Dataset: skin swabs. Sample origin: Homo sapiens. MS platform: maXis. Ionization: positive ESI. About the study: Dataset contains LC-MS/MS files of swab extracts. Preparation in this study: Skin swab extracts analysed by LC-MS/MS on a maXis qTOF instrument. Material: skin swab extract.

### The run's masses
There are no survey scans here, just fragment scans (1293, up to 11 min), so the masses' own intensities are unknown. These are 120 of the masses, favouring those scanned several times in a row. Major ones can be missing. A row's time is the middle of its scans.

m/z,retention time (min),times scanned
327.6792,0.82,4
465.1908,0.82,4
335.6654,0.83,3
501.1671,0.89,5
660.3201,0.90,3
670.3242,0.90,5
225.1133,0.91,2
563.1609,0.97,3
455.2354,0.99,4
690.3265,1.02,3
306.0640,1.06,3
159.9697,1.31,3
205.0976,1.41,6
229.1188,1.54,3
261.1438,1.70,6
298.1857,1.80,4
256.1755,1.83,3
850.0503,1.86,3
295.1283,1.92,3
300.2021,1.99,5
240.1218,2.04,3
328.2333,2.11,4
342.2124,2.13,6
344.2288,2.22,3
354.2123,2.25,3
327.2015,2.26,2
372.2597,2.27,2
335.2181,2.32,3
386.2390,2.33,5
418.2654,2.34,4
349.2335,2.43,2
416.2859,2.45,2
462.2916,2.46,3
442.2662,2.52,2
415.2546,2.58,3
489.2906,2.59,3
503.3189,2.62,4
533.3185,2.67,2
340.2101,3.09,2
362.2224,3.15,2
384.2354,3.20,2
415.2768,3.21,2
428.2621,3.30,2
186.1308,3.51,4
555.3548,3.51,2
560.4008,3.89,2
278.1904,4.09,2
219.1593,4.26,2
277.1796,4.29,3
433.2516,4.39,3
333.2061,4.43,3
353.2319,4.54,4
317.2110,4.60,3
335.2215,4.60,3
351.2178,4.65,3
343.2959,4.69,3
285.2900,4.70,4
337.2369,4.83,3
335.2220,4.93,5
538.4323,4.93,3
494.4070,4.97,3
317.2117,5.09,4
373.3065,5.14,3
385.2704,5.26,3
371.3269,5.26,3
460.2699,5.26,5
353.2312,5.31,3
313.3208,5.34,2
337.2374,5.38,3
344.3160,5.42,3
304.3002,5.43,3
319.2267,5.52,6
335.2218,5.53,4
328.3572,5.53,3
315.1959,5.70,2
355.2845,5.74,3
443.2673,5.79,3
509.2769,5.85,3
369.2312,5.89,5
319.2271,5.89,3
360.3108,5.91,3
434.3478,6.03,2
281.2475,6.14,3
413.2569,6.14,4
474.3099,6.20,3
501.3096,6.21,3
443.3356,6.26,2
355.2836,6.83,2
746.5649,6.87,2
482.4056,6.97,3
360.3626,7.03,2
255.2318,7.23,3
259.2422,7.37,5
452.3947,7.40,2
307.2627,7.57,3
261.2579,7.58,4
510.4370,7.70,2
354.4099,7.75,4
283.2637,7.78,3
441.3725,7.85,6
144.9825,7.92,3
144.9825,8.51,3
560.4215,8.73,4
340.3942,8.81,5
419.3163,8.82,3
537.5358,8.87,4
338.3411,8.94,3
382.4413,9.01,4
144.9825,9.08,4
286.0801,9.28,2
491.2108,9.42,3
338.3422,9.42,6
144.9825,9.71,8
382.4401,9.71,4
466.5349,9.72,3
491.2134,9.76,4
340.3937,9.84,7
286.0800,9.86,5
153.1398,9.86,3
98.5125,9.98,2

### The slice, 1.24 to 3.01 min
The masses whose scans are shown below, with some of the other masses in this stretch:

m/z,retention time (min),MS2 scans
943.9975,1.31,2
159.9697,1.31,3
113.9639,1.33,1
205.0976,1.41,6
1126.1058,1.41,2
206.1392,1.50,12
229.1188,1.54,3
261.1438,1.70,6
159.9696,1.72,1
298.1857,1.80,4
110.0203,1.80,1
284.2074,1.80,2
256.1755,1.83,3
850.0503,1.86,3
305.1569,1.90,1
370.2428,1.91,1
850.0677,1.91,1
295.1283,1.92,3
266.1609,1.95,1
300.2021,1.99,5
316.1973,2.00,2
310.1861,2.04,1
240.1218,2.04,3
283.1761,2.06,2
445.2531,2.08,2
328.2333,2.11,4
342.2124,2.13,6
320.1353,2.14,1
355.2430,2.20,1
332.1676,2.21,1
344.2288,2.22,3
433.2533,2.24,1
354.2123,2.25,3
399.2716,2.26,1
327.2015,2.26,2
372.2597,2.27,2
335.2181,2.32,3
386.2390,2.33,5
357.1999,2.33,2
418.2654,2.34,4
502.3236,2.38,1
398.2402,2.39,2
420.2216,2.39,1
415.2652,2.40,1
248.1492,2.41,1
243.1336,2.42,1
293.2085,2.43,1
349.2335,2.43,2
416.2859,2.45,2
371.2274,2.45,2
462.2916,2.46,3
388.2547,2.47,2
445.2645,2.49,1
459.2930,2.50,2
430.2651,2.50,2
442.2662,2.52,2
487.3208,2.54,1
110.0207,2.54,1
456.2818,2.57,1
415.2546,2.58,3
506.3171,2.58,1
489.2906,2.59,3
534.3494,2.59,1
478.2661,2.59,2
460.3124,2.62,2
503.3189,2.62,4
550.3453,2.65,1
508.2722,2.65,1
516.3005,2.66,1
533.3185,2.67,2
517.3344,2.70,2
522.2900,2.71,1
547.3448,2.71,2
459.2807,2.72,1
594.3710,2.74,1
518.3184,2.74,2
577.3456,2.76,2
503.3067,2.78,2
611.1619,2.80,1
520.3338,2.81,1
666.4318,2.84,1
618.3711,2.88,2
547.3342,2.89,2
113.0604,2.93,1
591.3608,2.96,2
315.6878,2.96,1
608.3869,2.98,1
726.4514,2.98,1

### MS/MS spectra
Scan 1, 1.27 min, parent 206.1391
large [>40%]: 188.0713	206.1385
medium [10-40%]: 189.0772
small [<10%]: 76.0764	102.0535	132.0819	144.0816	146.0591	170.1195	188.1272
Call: Ion formula probably C9H20NO4+.

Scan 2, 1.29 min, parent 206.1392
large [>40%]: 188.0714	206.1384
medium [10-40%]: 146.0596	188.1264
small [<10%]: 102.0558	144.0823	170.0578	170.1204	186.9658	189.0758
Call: The ion is C9H20NO4+.

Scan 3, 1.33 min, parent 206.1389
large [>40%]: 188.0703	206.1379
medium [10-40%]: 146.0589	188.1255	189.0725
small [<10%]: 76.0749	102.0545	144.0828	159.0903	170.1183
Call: Ion formula probably C9H20NO4+.

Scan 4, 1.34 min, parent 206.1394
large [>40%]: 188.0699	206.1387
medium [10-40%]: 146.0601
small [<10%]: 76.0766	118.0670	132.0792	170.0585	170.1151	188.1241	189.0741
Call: The ion is C9H20NO4+. Much of the strong signal is not assigned to this ion.

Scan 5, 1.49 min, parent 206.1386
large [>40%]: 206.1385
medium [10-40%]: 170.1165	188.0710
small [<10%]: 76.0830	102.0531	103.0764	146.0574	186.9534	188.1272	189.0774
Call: The ion is C9H20NO4+. This scan alone may not settle the call. Estimated probability 0.96.
Peaks:
- m/z 206.1385 C9H20NO4+ precursor
- m/z 188.1272 C9H18NO3+
- m/z 170.1165 C9H16NO2+
- m/z 103.0764 C5H11O2+
- m/z 102.0531 C4H8NO2+

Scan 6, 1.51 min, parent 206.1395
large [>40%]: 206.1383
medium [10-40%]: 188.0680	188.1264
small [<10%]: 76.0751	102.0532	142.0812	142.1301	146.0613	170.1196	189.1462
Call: Likely Dexpanthenol, CC(C)(CO)C(O)C(=O)NCCCO (C9H19NO4, [M+H]+). This scan alone may not settle the call. Estimated probability 0.74.
Peaks:
- m/z 206.1383 C9H20NO4+ precursor
- m/z 188.1264 C9H18NO3+
- m/z 102.0532 C4H8NO2+
- m/z 76.0751 C3H10NO+
Chance of each structure for C9H19NO4 [M+H]+:
- Dexpanthenol, CC(C)(CO)C(O)C(=O)NCCCO: 74%
- something else: 26%

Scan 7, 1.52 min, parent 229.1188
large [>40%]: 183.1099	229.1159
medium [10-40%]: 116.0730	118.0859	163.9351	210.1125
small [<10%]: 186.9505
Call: The ion is C10H17N2O4+. This scan alone may not settle the call.

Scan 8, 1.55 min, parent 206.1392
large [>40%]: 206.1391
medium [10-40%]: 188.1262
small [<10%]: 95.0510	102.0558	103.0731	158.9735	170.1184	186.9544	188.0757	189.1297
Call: C9H20NO4+; most likely C9H19NO4 as [M+H]+. No structure assigned.

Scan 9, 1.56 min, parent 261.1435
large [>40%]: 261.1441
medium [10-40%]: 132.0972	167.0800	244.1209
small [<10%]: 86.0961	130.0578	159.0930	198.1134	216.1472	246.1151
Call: The ion is C11H21N2O5+.

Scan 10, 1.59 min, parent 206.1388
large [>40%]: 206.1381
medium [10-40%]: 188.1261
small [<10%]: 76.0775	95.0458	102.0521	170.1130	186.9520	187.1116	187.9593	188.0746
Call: The ion is C9H20NO4+. This scan alone may not settle the call.

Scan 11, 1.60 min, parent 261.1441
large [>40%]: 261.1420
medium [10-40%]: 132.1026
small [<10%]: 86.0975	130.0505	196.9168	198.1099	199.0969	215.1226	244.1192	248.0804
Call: Tentatively 2-[[(4S)-4-amino-4-carboxybutanoyl]amino]hexanoic acid, CCCCC(NC(=O)CCC(N)C(=O)O)C(=O)O or a related isomer (C11H20N2O5, [M+H]+). Estimated probability 0.52. Class: Carboxylic acids and derivatives.
Peaks:
- m/z 261.1420 C11H21N2O5+ precursor
- m/z 244.1192 C11H18NO5+
- m/z 199.0969 C10H15O4+
- m/z 198.1099 C10H16NO3+
- m/z 132.1026 C6H14NO2+
- m/z 130.0505 C5H8NO3+
- m/z 86.0975 C5H12N+

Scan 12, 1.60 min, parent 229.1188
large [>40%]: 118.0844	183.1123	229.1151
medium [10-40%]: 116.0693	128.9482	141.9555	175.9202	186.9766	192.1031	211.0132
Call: Tentatively Pyroglutamylvaline, CC(C)C(NC(=O)C1CCC(=O)N1)C(=O)O or a related isomer (C10H16N2O4, [M+H]+). Estimated probability 0.69. Class: Carboxylic acids and derivatives.
Peaks:
- m/z 183.1123 C9H15N2O2+
- m/z 118.0844 C5H12NO2+
- m/z 116.0693 C5H10NO2+

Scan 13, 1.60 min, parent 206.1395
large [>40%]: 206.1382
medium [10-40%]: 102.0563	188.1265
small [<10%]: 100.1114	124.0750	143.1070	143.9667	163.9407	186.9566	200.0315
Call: C9H20NO4+; most likely C9H19NO4 as [M+H]+. No structure assigned. Estimated probability 0.85.
Peaks:
- m/z 206.1382 C9H20NO4+ precursor
- m/z 188.1265 C9H18NO3+
- m/z 143.1070 C8H15O2+
- m/z 124.0750 C7H10NO+
- m/z 102.0563 C4H8NO2+
- m/z 100.1114 C6H14N+
Chance of each structure for C9H19NO4 [M+H]+:
- Dexpanthenol, CC(C)(CO)C(O)C(=O)NCCCO: 38%
- something else: 62%

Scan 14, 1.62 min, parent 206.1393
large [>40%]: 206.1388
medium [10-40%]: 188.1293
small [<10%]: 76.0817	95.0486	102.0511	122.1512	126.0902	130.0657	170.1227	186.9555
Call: C9H20NO4+; most likely C9H19NO4 as [M+H]+. No structure assigned. Estimated probability 0.88.
Peaks:
- m/z 206.1388 C9H20NO4+ precursor
- m/z 188.1293 C9H18NO3+
- m/z 126.0902 C7H12NO+
- m/z 95.0486 C6H7O+
Chance of each structure for C9H19NO4 [M+H]+:
- Dexpanthenol, CC(C)(CO)C(O)C(=O)NCCCO: 18%
- something else: 82%

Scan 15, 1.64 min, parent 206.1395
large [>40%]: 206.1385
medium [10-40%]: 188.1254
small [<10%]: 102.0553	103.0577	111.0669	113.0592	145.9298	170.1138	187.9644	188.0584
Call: C9H20NO4+; most likely C9H19NO4 as [M+H]+. No structure assigned.

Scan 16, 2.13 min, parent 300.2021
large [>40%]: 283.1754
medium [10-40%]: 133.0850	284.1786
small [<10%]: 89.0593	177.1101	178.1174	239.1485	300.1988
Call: Hexaethylene glycol, OCCOCCOCCOCCOCCOCCO; C12H26O7, [M+NH4]+. No standard was run. Estimated probability 0.95. Class: Organooxygen compounds.
Peaks:
- m/z 300.1988 C12H30NO7+ precursor
- m/z 283.1754 C12H27O7+
- m/z 133.0850 C6H13O3+
- m/z 89.0593 C4H9O2+
Chance of each structure for C12H26O7 [M+NH4]+:
- Hexaethylene glycol, OCCOCCOCCOCCOCCOCCO: 95%
- something else: 5%

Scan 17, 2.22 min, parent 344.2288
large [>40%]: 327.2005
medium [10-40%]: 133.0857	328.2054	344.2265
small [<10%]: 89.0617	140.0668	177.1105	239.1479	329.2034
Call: heptaethylene glycol, OCCOCCOCCOCCOCCOCCOCCO; C14H30O8, [M+NH4]+. No standard was run. Estimated probability 0.96. Class: Organooxygen compounds.
Peaks:
- m/z 344.2265 C14H34NO8+ precursor
- m/z 327.2005 C14H31O8+
- m/z 177.1105 C8H17O4+
- m/z 133.0857 C6H13O3+
Chance of each structure for C14H30O8 [M+NH4]+:
- heptaethylene glycol, OCCOCCOCCOCCOCCOCCOCCO: 96%
- something else: 4%

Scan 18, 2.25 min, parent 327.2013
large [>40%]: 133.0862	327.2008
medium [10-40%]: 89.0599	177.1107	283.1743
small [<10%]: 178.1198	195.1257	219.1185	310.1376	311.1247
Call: Comes out with scan 17, and together they fit one molecule, C14H30O8, as [M+NH4]+ there and [M+H]+ here. heptaethylene glycol, OCCOCCOCCOCCOCCOCCOCCO; C14H30O8, [M+H]+. No standard was run. Estimated probability 0.91. Class: Organooxygen compounds.
Peaks:
- m/z 327.2008 C14H31O8+ precursor
- m/z 283.1743 C12H27O7+
- m/z 177.1107 C8H17O4+
- m/z 133.0862 C6H13O3+
- m/z 89.0599 C4H9O2+
Chance of each structure for C14H30O8 [M+H]+:
- heptaethylene glycol, OCCOCCOCCOCCOCCOCCOCCO: 91%
- something else: 9%

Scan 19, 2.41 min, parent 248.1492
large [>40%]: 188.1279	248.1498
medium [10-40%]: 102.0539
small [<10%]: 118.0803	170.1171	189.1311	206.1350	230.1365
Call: The ion is C11H22NO5+. Estimated probability 1.00.
Peaks:
- m/z 248.1498 C11H22NO5+ precursor
- m/z 230.1365 C11H20NO4+
- m/z 188.1279 C9H18NO3+
- m/z 102.0539 C4H8NO2+

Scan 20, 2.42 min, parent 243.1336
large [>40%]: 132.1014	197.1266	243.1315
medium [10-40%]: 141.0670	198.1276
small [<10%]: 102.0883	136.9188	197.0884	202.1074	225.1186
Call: The ion is C11H19N2O4+. Estimated probability 1.00. Class: Carboxylic acids and derivatives.
Peaks:
- m/z 243.1315 C11H19N2O4+ precursor
- m/z 202.1074 C9H16NO4+
- m/z 197.1266 C10H17N2O2+
- m/z 141.0670 C6H9N2O2+
- m/z 132.1014 C6H14NO2+
Chance of each structure for C11H18N2O4 [M+H]+:
- Pyroglutamylleucine, CC(C)CC(NC(=O)C1CCC(=O)N1)C(=O)O: 25%
- something else: 75%

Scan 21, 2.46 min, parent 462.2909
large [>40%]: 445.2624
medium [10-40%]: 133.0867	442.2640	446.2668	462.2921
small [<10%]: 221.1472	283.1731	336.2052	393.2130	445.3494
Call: C19H44NO11+; most likely C19H40O11 as [M+NH4]+. No structure assigned. Estimated probability 0.81. Class: Glycerolipids. This scan alone may not settle the call.
Peaks:
- m/z 462.2921 C19H44NO11+ precursor
- m/z 445.2624 C19H41O11+
- m/z 133.0867 C6H13O3+
Chance of each structure for C19H40O11 [M+NH4]+:
- OCCOCCOCCOCCOCCOCC(O)COCCOCCOCCO (in silico): 7%
- OCCOCCOCCOCCOCC(O)COCCOCCOCCOCCO (in silico): 6%
- something else: 87%

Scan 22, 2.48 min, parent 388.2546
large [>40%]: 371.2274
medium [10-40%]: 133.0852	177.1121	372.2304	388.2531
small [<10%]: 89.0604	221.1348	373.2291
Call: Likely Octaethylene glycol, OCCOCCOCCOCCOCCOCCOCCOCCO (C16H34O9, [M+NH4]+). Estimated probability 0.89. Class: Organooxygen compounds.
Peaks:
- m/z 388.2531 C16H38NO9+ precursor
- m/z 371.2274 C16H35O9+
- m/z 177.1121 C8H17O4+
- m/z 133.0852 C6H13O3+
- m/z 89.0604 C4H9O2+
Chance of each structure for C16H34O9 [M+NH4]+:
- Octaethylene glycol, OCCOCCOCCOCCOCCOCCOCCOCCO: 89%
- something else: 11%

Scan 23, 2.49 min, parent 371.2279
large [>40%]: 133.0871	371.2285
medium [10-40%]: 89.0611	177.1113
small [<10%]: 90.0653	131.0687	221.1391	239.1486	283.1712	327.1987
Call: Appears at about the same time as scan 22, and together they fit one molecule, C16H34O9, as [M+NH4]+ there and [M+H]+ here. So this ion is probably C16H35O9+.
Peaks:
- m/z 371.2285 C16H35O9+ precursor
- m/z 327.1987 C14H31O8+
- m/z 239.1486 C10H23O6+
- m/z 221.1391 C10H21O5+
- m/z 177.1113 C8H17O4+
- m/z 133.0871 C6H13O3+
- m/z 131.0687 C6H11O3+
- m/z 89.0611 C4H9O2+

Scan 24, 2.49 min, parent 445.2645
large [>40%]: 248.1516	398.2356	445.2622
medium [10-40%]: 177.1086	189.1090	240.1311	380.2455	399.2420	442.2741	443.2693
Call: Appears at about the same time as scan 21, and the two masses fit one molecule, C19H40O11, as [M+NH4]+ there and [M+H]+ here. That would make the ion C19H41O11+.

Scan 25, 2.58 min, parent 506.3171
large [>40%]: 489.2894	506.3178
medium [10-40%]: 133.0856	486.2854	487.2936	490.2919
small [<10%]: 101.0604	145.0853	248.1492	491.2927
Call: C21H48NO12+; most likely C21H44O12 as [M+NH4]+. No structure assigned. Estimated probability 0.92. Class: Glycerolipids.
Peaks:
- m/z 506.3178 C21H48NO12+ precursor
- m/z 489.2894 C21H45O12+
- m/z 248.1492 C11H22NO5+
- m/z 145.0853 C7H13O3+
- m/z 133.0856 C6H13O3+
- m/z 101.0604 C5H9O2+
Chance of each structure for C21H44O12 [M+NH4]+:
- OCCOCCOCCOCCOCCOCC(O)COCCOCCOCCOCCO (in silico): 8%
- OCCOCCOCCOCCOCCOCCOCC(O)COCCOCCOCCO (in silico): 5%
- something else: 87%

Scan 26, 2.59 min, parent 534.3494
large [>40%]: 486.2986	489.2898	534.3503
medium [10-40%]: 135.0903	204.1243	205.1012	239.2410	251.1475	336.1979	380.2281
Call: Losses from the precursor: C2H7N to 489.2898. Ranked ion formulas (unconfirmed): C25H54NNaO7P+, score 0.16.

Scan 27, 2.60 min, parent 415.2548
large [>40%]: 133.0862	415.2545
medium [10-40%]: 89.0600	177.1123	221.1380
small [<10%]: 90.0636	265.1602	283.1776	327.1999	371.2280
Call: C18H38O10, seen as [M+H]+. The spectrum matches Nonaethylene glycol, C(COCCOCCO)OCCOCCOCCOCCOCCOCCO (MSI level 2). Compound class: Organic oxygen compounds / Organooxygen compounds.
Peaks:
- m/z 415.2545 C18H39O10+ precursor
- m/z 371.2280 C16H35O9+
- m/z 327.1999 C14H31O8+
- m/z 283.1776 C12H27O7+
- m/z 221.1380 C10H21O5+
- m/z 177.1123 C8H17O4+
- m/z 133.0862 C6H13O3+
- m/z 89.0600 C4H9O2+

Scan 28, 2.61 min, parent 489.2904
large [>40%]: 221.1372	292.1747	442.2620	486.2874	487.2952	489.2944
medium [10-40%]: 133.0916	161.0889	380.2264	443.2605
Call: Appears at about the same time as scan 25, and the two masses fit one molecule, C21H44O12, as [M+NH4]+ there and [M+H]+ here. The ion is then C21H45O12+.

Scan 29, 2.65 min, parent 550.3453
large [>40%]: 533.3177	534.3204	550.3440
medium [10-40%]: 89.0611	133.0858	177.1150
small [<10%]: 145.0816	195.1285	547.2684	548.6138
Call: Losses from the precursor: NH3 to 533.3177. Fragments with one fitting formula: 89.0611 C4H9O2+.

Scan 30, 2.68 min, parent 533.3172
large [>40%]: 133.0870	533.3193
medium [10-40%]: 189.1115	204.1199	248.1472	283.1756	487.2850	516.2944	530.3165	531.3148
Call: Ion formula probably C23H49O13+. This ion alone may not settle the call.

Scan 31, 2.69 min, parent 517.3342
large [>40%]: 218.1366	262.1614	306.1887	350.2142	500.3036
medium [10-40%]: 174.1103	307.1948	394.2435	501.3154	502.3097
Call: Ion formula probably C22H49N2O11+. Estimated probability 0.69.
Peaks:
- m/z 500.3036 C22H46NO11+
- m/z 262.1614 C19H20N+
- m/z 218.1366 C10H20NO4+
- m/z 174.1103 C8H16NO3+
Chance of each structure for C22H45NO11 [M+NH4]+:
- CC(=O)N(CCOCCOCCOCCOCCO)CCOCCOCCOCCOCCO (in silico): 14%
- CC(=O)NCCOCCOCCOCCOCCOCCOCCOCCOCCOCCO (in silico): 3%
- something else: 83%

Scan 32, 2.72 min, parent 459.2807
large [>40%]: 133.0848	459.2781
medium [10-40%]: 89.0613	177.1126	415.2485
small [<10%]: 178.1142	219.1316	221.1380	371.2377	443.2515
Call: The ion is C20H43O11+. Estimated probability 0.99. Class: Organooxygen compounds.
Peaks:
- m/z 459.2781 C20H43O11+ precursor
- m/z 443.2515 C19H39O11+
- m/z 415.2485 C18H39O10+
- m/z 221.1380 C10H21O5+
- m/z 177.1126 C8H17O4+
- m/z 133.0848 C6H13O3+
- m/z 89.0613 C4H9O2+

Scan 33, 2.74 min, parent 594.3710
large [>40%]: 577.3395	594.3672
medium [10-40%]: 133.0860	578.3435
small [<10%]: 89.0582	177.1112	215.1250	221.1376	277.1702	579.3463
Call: C25H56NO14+; most likely C25H52O14 as [M+NH4]+. No structure assigned. Estimated probability 0.91. Class: Glycerolipids.
Peaks:
- m/z 594.3672 C25H56NO14+ precursor
- m/z 577.3395 C25H53O14+
- m/z 221.1376 C10H21O5+
- m/z 215.1250 C11H19O4+
- m/z 177.1112 C8H17O4+
- m/z 133.0860 C6H13O3+
- m/z 89.0582 C4H9O2+
Chance of each structure for C25H52O14 [M+NH4]+:
- OCCOCCOCCOCCOCCOCCOCC(O)COCCOCCOCCOCCOCCO (in silico): 6%
- OCCOCCOCCOCCOCCOCCOCCOCC(O)COCCOCCOCCOCCO (in silico): 4%
- something else: 90%

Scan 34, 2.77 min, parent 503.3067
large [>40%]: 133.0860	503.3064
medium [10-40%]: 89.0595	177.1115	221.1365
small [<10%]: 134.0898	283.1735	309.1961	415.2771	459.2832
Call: Level 3: C22H46O12 | [M+H]+ | undecaethylene glycol or isomer | OCCOCCOCCOCCOCCOCCOCCOCCOCCOCCOCCO. Belongs to Organooxygen compounds.
Peaks:
- m/z 503.3064 C22H47O12+ precursor
- m/z 459.2832 C20H43O11+
- m/z 283.1735 C12H27O7+
- m/z 221.1365 C10H21O5+
- m/z 177.1115 C8H17O4+
- m/z 133.0860 C6H13O3+
- m/z 89.0595 C4H9O2+

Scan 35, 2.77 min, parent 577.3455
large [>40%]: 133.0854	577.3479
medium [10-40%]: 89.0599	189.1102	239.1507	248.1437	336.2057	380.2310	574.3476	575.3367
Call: Comes out with scan 33, and the two masses fit one molecule, C25H52O14, as [M+NH4]+ there and [M+H]+ here. So this ion is probably C25H53O14+.

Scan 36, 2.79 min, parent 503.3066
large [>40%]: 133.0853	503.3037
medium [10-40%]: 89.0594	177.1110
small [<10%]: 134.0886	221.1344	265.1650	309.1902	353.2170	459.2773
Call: [M+H]+ of C22H46O12. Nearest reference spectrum undecaethylene glycol, C(COCCOCCOCCO)OCCOCCOCCOCCOCCOCCOCCO; the fit is partial, so an isomer is as likely. (Organooxygen compounds).
Peaks:
- m/z 503.3037 C22H47O12+ precursor
- m/z 265.1650 C12H25O6+
- m/z 177.1110 C8H17O4+
- m/z 133.0853 C6H13O3+
- m/z 89.0594 C4H9O2+

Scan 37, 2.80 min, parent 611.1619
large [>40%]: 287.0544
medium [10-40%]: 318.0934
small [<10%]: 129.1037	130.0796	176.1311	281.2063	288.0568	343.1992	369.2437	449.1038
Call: The ion is C27H31O16+. Estimated probability 0.97. Class: Flavonoids.
Peaks:
- m/z 449.1038 C21H21O11+
- m/z 287.0544 C15H11O6+

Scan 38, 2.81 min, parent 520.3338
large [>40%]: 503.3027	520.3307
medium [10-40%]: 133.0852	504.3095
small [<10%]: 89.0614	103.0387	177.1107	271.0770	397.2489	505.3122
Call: Comes out with scan 34, and together they fit one molecule, C22H46O12, as [M+H]+ there and [M+NH4]+ here. Likely undecaethylene glycol, OCCOCCOCCOCCOCCOCCOCCOCCOCCOCCOCCO (C22H46O12, [M+NH4]+). Estimated probability 0.84. Class: Organooxygen compounds.
Peaks:
- m/z 520.3307 C22H50NO12+ precursor
- m/z 503.3027 C22H47O12+
- m/z 177.1107 C8H17O4+
- m/z 133.0852 C6H13O3+
- m/z 89.0614 C4H9O2+
Chance of each structure for C22H46O12 [M+NH4]+:
- undecaethylene glycol, OCCOCCOCCOCCOCCOCCOCCOCCOCCOCCOCCO: 84%
- something else: 16%

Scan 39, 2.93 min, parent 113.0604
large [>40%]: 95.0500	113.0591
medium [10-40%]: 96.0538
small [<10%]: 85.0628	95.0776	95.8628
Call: C6H9O2+; most likely C6H8O2 as [M+H]+. No structure assigned. Estimated probability 0.96.
Peaks:
- m/z 113.0591 C6H9O2+ precursor
- m/z 95.0500 C6H7O+
- m/z 85.0628 C5H9O+
Chance of each structure for C6H8O2 [M+H]+:
- 2-Hydroxy-3-methyl-2-cyclopenten-1-one, CC1=C(O)C(=O)CC1: 16%
- 1,2-Cyclohexanedione, O=C1CCCCC1=O: 11%
- Parasorbic acid, CC1CC=CC(=O)O1: 6%
- 3-hydroxycyclohex-2-enone, O=C1C=C(O)CCC1: 4%
- something else: 63%

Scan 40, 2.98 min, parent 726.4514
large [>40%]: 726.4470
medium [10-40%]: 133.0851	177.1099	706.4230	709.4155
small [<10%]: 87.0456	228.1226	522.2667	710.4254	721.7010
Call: Fragments with one fitting formula: 87.0456 C4H7O2+.

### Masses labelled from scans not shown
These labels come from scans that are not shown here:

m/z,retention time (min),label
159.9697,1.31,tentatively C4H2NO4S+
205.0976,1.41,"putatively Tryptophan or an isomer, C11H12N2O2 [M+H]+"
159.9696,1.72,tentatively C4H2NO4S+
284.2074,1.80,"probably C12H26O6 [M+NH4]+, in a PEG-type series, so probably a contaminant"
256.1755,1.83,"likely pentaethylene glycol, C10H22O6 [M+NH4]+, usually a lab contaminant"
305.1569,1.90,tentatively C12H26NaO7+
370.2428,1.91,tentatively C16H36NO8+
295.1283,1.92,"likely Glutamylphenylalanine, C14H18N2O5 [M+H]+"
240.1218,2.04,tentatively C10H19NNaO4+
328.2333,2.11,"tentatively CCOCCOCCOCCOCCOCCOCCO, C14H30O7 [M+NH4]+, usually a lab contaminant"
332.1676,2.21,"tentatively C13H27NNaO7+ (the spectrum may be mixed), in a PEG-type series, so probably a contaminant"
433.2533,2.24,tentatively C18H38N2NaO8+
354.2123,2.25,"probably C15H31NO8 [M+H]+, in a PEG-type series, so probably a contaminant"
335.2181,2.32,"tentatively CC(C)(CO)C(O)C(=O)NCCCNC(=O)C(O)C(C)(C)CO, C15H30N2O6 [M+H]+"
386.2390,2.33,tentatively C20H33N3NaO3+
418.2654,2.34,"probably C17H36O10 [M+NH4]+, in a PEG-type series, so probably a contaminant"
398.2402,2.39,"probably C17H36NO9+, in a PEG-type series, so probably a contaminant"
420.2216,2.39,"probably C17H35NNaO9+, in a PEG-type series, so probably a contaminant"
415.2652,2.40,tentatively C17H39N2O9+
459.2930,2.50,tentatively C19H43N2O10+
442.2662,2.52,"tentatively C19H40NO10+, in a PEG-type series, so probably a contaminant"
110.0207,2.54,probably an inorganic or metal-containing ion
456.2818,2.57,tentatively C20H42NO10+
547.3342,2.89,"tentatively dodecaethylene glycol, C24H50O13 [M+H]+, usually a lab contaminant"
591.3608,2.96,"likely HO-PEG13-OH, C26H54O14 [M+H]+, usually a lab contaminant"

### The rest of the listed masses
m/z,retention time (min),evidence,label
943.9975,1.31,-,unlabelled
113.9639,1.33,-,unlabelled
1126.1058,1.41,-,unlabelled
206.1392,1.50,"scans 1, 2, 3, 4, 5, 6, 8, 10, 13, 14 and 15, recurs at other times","likely Dexpanthenol, C9H19NO4 [M+H]+ (perhaps background, or a peak's tail)"
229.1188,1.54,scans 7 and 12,"tentatively Pyroglutamylvaline or an isomer, C10H16N2O4 [M+H]+"
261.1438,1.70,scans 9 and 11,"tentatively 2-[[(4S)-4-amino-4-carboxybutanoyl]amino]hexanoic acid or an isomer, C11H20N2O5 [M+H]+"
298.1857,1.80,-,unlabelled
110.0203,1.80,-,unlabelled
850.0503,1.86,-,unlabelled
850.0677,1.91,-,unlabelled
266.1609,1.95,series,"likely an ethoxylated polymer, in a series 44.026 Da apart in neutral mass"
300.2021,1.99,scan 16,"Hexaethylene glycol, C12H26O7 [M+NH4]+, usually a lab contaminant"
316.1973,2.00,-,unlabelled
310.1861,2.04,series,"likely an ethoxylated polymer, in a series 44.026 Da apart in neutral mass"
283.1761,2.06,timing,"probably [M+H]+ of the molecule that gives 300.2021 (Hexaethylene glycol), usually a lab contaminant"
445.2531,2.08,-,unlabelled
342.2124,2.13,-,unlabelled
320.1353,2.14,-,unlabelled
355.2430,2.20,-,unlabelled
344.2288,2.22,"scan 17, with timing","probably [M+NH4]+ of the molecule that gives 327.2015 (heptaethylene glycol), usually a lab contaminant"
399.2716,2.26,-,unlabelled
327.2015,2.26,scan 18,"heptaethylene glycol, C14H30O8 [M+H]+, usually a lab contaminant"
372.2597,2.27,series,"likely an ethoxylated polymer, in a series 44.026 Da apart in neutral mass"
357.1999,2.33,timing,probably [M+Na]+ of the molecule that gives 335.2181 (tentatively CC(C)(CO)C(O)C(=O)NCCCNC(=O)C(O)C(C)(C)CO)
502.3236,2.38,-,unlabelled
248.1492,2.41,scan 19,C11H22NO5+
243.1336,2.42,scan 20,C11H19N2O4+
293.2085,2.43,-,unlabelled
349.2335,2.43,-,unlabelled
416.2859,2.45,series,"likely an ethoxylated polymer, in a series 44.026 Da apart in neutral mass"
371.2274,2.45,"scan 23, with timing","probably [M+H]+ of the molecule that gives 388.2547 (likely Octaethylene glycol), usually a lab contaminant"
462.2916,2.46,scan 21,"probably C19H40O11 [M+NH4]+, in a PEG-type series, so probably a contaminant"
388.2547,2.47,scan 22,"likely Octaethylene glycol, C16H34O9 [M+NH4]+, usually a lab contaminant"
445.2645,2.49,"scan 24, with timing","probably [M+H]+ of the molecule that gives 462.2916 (C19H40O11), in a PEG-type series, so probably a contaminant"
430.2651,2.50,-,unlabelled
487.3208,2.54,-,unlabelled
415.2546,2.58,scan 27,"putatively Nonaethylene glycol, C18H38O10 [M+H]+, usually a lab contaminant"
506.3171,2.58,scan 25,"probably C21H44O12 [M+NH4]+, in a PEG-type series, so probably a contaminant"
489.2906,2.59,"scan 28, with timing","probably [M+H]+ of the molecule that gives 506.3171 (C21H44O12), in a PEG-type series, so probably a contaminant"
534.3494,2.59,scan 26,unlabelled
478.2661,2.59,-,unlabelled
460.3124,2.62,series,"likely an ethoxylated polymer, in a series 44.026 Da apart in neutral mass"
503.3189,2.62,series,"likely an ethoxylated polymer, in a series 44.026 Da apart in neutral mass"
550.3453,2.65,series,"likely an ethoxylated polymer, in a series 44.026 Da apart in neutral mass"
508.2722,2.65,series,"likely an ethoxylated polymer, in a series 44.026 Da apart in neutral mass"
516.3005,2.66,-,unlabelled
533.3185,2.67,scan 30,tentatively C23H49O13+
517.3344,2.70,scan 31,tentatively C22H49N2O11+
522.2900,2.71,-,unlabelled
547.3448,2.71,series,"likely an ethoxylated polymer, in a series 44.026 Da apart in neutral mass"
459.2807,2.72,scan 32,"C20H43O11+, in a PEG-type series, so probably a contaminant"
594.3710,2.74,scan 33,"probably C25H52O14 [M+NH4]+, in a PEG-type series, so probably a contaminant"
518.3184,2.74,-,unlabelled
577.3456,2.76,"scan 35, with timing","probably [M+H]+ of the molecule that gives 594.3710 (C25H52O14), in a PEG-type series, so probably a contaminant"
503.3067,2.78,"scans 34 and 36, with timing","probably [M+H]+ of the molecule that gives 520.3338 (likely undecaethylene glycol), usually a lab contaminant"
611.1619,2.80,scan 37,C27H31O16+
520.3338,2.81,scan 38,"likely undecaethylene glycol, C22H46O12 [M+NH4]+, usually a lab contaminant"
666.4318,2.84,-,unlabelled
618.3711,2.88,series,"likely an ethoxylated polymer, in a series 44.026 Da apart in neutral mass"
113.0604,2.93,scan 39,probably C6H8O2 [M+H]+
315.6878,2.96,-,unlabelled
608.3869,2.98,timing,"probably [M+NH4]+ of the molecule that gives 591.3608 (likely HO-PEG13-OH), usually a lab contaminant"
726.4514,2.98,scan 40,unlabelled

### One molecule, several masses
- At 1.99 min, 2 masses probably come from one molecule, Hexaethylene glycol (C12H26O7), usually a lab contaminant: 300.2021 [M+NH4]+ and 283.1761 [M+H]+.
- At 2.26 min, 2 masses probably come from one molecule, heptaethylene glycol (C14H30O8), usually a lab contaminant: 327.2015 [M+H]+ and 344.2288 [M+NH4]+.
- At 2.32 min, 2 masses probably come from one molecule, tentatively CC(C)(CO)C(O)C(=O)NCCCNC(=O)C(O)C(C)(C)CO (C15H30N2O6): 335.2181 [M+H]+ and 357.1999 [M+Na]+.
- At 2.46 min, 2 masses probably come from one molecule, C19H40O11, in a PEG-type series, so probably a contaminant: 462.2916 [M+NH4]+ and 445.2645 [M+H]+.
- At 2.47 min, 2 masses probably come from one molecule, likely Octaethylene glycol (C16H34O9), usually a lab contaminant: 388.2547 [M+NH4]+ and 371.2274 [M+H]+.
- At 2.58 min, 2 masses probably come from one molecule, C21H44O12, in a PEG-type series, so probably a contaminant: 506.3171 [M+NH4]+ and 489.2906 [M+H]+.
- At 2.74 min, 2 masses probably come from one molecule, C25H52O14, in a PEG-type series, so probably a contaminant: 594.3710 [M+NH4]+ and 577.3456 [M+H]+.
- At 2.81 min, 2 masses probably come from one molecule, likely undecaethylene glycol (C22H46O12), usually a lab contaminant: 520.3338 [M+NH4]+ and 503.3067 [M+H]+.
- At 2.96 min, 2 masses probably come from one molecule, likely HO-PEG13-OH (C26H54O14), usually a lab contaminant: 591.3608 [M+H]+ and 608.3869 [M+NH4]+.